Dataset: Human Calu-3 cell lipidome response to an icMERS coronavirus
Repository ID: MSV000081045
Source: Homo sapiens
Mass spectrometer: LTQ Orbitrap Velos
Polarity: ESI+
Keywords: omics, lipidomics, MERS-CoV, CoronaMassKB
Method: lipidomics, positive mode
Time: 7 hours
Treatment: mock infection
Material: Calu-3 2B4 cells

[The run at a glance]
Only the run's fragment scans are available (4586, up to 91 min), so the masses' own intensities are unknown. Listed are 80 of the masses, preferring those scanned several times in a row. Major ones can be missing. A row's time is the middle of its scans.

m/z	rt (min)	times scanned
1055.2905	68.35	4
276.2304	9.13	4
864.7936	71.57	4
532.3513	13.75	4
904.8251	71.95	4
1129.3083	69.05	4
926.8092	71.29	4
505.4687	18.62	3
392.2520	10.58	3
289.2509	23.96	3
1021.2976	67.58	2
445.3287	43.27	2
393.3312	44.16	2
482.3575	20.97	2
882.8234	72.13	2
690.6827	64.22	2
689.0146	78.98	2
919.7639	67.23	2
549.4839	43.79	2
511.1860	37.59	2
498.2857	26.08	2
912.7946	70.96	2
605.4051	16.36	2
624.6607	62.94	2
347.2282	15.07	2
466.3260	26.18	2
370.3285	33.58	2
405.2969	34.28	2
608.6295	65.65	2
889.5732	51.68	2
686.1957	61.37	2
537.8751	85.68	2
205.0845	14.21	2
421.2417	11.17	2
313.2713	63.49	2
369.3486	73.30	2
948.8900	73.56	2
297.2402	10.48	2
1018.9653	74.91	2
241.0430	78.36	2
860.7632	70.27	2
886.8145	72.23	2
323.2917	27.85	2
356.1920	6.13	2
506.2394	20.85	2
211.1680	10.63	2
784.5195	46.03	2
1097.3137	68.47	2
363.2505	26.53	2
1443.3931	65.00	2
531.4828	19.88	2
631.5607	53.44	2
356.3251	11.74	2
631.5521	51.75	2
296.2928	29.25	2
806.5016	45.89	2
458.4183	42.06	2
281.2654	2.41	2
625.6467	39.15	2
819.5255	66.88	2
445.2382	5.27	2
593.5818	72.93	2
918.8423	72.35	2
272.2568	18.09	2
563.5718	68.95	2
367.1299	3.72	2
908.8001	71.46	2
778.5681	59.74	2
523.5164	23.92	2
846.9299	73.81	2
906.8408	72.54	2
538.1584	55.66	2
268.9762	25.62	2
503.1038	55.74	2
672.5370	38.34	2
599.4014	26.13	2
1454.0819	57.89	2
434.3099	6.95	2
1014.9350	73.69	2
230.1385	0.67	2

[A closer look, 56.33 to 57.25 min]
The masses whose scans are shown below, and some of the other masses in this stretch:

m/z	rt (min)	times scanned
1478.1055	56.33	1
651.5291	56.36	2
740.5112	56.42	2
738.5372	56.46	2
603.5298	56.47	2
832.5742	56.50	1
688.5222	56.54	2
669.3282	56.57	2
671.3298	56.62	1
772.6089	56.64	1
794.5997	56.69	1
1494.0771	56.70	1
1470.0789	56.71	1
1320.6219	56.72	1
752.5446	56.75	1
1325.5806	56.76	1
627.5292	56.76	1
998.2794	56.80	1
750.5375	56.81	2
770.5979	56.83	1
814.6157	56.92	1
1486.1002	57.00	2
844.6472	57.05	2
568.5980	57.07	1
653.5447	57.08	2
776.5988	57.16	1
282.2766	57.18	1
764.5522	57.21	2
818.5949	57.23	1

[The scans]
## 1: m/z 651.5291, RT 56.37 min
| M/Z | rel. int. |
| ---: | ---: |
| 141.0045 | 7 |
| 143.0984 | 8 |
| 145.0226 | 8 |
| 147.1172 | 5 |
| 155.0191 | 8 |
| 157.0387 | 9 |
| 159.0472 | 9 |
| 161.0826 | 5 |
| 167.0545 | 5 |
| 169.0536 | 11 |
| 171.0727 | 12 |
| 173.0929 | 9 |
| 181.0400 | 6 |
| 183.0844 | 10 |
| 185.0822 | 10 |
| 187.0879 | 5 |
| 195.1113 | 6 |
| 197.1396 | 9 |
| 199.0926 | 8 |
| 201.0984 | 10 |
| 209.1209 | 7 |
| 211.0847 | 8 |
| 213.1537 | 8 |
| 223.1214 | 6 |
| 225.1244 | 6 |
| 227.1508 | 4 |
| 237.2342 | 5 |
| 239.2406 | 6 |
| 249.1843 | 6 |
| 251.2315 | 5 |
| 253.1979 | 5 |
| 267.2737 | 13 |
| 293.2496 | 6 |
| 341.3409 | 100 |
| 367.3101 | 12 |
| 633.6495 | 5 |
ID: Ion C43H71O4+, likely [M+H-H2O]+ of C43H72O5; structure open. This scan alone may not settle the call.
Annotated peaks: 147.1172 = C11H15+; 249.1843 = C16H25O2+; 341.3409 = C22H45O2+

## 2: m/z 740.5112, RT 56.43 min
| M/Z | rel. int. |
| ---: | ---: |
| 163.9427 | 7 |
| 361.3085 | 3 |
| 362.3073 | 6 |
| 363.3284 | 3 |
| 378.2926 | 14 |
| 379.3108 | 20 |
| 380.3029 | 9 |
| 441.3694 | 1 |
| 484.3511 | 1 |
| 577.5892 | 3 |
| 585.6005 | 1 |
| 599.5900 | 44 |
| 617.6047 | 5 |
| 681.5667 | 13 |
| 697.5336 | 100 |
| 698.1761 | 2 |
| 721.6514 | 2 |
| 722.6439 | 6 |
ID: Composition C39H76NNaO8P+; not identified further. This scan alone may not settle the call. Much of the strong signal is not assigned to this ion.

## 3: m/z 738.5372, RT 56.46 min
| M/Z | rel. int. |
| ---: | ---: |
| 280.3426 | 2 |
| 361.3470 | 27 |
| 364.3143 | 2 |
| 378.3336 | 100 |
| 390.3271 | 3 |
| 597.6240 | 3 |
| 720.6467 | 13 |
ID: Composition C42H77NO7P+; not identified further. This scan alone may not settle the call.

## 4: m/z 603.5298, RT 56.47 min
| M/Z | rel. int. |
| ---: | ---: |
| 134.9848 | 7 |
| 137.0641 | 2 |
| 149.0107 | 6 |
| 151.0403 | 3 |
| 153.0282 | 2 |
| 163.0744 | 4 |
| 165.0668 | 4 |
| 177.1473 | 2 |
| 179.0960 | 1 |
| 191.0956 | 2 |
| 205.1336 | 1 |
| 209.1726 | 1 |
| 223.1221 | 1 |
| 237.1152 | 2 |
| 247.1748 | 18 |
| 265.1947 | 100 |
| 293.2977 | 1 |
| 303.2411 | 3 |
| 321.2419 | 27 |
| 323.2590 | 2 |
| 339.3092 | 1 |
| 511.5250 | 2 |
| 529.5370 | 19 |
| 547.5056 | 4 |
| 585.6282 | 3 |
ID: Ion C39H71O4+, likely [M+H-H2O]+ of C39H72O5; structure open. Class: Glycerolipids. This scan alone may not settle the call.
Annotated peaks: 265.1947 = C20H25+; 321.2419 = C20H33O3+

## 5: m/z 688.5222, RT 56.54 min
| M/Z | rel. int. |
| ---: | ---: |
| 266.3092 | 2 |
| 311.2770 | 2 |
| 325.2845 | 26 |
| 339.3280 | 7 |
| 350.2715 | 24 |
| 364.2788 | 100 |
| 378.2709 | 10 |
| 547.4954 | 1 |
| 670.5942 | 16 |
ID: Composition C38H75NO7P+; not identified further. This scan alone may not settle the call.

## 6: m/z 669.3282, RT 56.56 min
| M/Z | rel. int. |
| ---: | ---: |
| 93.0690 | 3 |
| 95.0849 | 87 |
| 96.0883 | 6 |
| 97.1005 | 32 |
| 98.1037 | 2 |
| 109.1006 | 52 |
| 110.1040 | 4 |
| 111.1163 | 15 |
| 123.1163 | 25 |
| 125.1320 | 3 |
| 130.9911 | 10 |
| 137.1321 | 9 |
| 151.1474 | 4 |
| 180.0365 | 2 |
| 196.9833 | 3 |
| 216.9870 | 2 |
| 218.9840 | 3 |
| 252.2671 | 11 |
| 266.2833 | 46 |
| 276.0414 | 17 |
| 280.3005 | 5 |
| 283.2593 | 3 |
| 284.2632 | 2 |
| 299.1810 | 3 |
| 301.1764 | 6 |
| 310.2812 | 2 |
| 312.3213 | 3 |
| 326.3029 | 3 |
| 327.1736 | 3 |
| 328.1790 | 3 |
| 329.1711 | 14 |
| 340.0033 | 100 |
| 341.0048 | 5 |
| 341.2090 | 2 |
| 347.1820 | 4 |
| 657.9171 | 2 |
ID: Small ions: 137.1321 C10H17+, 123.1163 C9H15+, 111.1163 C8H15+, 109.1006 C8H13+, 97.1005 C7H13+, 95.0849 C7H11+.

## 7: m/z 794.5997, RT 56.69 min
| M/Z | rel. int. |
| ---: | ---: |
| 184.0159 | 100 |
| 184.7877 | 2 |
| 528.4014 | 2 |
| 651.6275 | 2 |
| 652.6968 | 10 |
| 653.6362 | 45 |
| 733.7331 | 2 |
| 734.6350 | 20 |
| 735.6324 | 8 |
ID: A weak lead: PC 38:3, C46H86NO8P, [M+H-H2O]+. This scan alone may not settle the call.
Annotated peaks: 184.0159 = C7H7NO3P+

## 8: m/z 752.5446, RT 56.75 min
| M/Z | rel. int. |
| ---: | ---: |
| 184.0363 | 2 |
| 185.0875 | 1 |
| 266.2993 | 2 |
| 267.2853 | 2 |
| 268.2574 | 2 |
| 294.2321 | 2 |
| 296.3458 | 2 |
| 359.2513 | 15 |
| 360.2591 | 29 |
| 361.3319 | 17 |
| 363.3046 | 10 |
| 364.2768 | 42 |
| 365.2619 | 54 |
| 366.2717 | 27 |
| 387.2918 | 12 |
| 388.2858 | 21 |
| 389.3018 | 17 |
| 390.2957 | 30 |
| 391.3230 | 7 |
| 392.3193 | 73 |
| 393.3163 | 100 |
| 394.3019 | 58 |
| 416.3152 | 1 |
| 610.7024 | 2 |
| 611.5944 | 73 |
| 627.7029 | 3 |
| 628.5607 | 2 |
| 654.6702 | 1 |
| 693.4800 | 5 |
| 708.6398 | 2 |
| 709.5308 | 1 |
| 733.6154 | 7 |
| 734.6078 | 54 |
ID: Ion formula probably C43H77NO7P+. What was isolated is the M+2 isotope of that ion.

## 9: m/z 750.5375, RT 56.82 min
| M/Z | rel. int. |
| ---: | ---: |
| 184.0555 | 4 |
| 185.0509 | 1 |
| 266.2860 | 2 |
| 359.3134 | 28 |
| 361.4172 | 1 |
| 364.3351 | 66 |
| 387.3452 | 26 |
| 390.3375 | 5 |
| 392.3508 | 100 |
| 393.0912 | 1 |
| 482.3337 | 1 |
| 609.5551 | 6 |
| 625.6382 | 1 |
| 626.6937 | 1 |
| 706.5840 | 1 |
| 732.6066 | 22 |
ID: Composition C43H77NO7P+; not identified further. Class: Glycerophospholipids. This scan alone may not settle the call.
Annotated peaks: 359.3134 = C21H43O4+; 387.3452 = C23H47O4+; 392.3508 = C25H46NO2+

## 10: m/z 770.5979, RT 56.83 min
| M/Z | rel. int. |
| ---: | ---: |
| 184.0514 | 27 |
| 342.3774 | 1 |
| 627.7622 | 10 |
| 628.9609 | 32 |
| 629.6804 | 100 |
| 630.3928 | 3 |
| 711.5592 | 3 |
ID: Ion formula probably C44H85NO7P+. This scan alone may not settle the call. Much of the strong signal is not assigned to this ion.

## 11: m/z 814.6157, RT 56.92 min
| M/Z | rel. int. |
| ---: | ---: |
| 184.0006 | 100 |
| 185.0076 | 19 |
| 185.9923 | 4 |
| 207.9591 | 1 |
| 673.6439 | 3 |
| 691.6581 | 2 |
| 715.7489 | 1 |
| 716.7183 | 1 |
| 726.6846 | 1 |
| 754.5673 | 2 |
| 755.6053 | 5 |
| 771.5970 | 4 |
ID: A weak lead: PC 38:3, C46H86NO8P, [M+H]+. What was isolated is the M+2 isotope of that ion.

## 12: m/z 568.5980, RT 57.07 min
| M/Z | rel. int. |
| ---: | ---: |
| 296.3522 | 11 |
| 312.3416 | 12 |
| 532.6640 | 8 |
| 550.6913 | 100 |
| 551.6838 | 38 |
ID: Composition C37H78NO2+; not identified further. This scan alone may not settle the call.

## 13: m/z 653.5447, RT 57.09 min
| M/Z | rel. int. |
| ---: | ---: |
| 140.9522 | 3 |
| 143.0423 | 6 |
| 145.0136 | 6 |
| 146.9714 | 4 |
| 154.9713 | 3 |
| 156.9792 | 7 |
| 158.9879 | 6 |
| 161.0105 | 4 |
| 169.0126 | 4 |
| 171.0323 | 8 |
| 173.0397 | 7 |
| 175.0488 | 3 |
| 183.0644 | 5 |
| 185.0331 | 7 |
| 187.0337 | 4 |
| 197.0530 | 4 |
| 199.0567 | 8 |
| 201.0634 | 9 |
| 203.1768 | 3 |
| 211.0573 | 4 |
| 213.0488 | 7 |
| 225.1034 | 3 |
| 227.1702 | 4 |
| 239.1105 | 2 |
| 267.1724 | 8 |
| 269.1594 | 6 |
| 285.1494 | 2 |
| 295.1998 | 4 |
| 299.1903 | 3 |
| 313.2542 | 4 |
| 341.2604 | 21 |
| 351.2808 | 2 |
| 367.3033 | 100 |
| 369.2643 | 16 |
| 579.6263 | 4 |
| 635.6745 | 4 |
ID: Composition C43H73O4+; not identified further. This scan alone may not settle the call. Much of the strong signal is not assigned to this ion.

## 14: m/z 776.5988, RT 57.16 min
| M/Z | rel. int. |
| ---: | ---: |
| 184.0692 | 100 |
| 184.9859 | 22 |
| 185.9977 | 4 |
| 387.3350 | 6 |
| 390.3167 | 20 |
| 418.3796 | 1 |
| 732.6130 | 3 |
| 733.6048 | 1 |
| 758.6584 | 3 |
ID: Ion formula probably C46H82NO8+. Much of the strong signal is not assigned to this ion.

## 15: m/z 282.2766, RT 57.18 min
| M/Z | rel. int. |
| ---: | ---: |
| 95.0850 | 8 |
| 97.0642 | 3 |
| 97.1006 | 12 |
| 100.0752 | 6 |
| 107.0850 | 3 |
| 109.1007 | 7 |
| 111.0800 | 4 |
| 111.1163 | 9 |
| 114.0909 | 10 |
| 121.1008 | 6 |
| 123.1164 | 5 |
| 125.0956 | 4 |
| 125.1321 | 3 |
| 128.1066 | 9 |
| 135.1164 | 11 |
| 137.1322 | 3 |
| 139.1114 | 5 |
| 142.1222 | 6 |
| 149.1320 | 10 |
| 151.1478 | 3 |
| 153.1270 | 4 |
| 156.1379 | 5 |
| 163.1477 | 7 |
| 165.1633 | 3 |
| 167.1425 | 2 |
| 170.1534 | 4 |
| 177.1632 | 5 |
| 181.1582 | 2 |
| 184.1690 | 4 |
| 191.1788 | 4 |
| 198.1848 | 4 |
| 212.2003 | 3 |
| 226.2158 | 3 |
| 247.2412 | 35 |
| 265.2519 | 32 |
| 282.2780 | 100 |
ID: A weak lead: FA 18:1 amide, C18H35NO, [M+H]+.
Annotated peaks: 95.0850 = C7H11+; 97.0642 = C6H9O+; 97.1006 = C7H13+; 100.0752 = C5H10NO+; 107.0850 = C8H11+; 109.1007 = C8H13+; 111.0800 = C7H11O+; 111.1163 = C8H15+; 114.0909 = C6H12NO+; 121.1008 = C9H13+; 123.1164 = C9H15+; 125.0956 = C8H13O+; 125.1321 = C9H17+; 128.1066 = C7H14NO+; 135.1164 = C10H15+; 137.1322 = C10H17+; 139.1114 = C9H15O+; 142.1222 = C8H16NO+; 149.1320 = C11H17+; 151.1478 = C11H19+; 153.1270 = C10H17O+; 156.1379 = C9H18NO+; 165.1633 = C12H21+; 167.1425 = C11H19O+; 170.1534 = C10H20NO+; 181.1582 = C12H21O+; 184.1690 = C11H22NO+; 198.1848 = C12H24NO+; 212.2003 = C13H26NO+; 226.2158 = C14H28NO+; 247.2412 = C18H31+; 265.2519 = C18H33O+; 282.2780 = precursor

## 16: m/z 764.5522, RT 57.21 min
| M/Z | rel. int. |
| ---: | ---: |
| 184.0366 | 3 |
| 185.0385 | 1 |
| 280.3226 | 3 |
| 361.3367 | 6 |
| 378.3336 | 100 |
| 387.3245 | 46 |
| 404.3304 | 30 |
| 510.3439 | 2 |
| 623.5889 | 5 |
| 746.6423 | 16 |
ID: Composition C44H79NO7P+; not identified further. This scan alone may not settle the call.

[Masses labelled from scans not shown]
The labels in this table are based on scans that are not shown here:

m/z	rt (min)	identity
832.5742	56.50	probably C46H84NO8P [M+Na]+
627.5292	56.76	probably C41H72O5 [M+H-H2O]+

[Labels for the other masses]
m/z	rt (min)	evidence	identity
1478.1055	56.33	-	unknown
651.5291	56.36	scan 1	probably C43H72O5 [M+H-H2O]+
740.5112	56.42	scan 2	probably C39H76NNaO8P+ (the spectrum may be mixed)
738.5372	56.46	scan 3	probably C42H77NO7P+
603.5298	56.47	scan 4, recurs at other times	probably C39H72O5 [M+H-H2O]+ (perhaps background, or a peak's tail)
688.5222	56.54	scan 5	probably C38H75NO7P+
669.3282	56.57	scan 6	unknown
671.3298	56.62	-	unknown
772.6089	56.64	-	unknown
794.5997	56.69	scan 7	tentatively PC 38:3, C46H86NO8P [M+H-H2O]+
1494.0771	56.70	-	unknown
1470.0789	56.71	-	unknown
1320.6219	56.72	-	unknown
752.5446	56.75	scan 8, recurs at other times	perhaps an isotope peak of C43H77NO7P+ (perhaps background, or a peak's tail)
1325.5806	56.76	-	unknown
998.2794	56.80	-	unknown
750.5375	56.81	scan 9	probably C43H77NO7P+
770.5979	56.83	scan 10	tentatively C44H85NO7P+ (the spectrum may be mixed)
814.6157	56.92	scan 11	perhaps an isotope peak of C46H87NO8P+
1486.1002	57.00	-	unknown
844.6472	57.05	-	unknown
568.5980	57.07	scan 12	probably C37H78NO2+
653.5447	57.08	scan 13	probably C43H73O4+ (the spectrum may be mixed)
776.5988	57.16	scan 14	tentatively C46H82NO8+ (the spectrum may be mixed)
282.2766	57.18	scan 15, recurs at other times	tentatively FA 18:1 amide, C18H35NO [M+H]+, usually a lab contaminant (perhaps background, or a peak's tail)
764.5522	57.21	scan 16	probably C44H79NO7P+
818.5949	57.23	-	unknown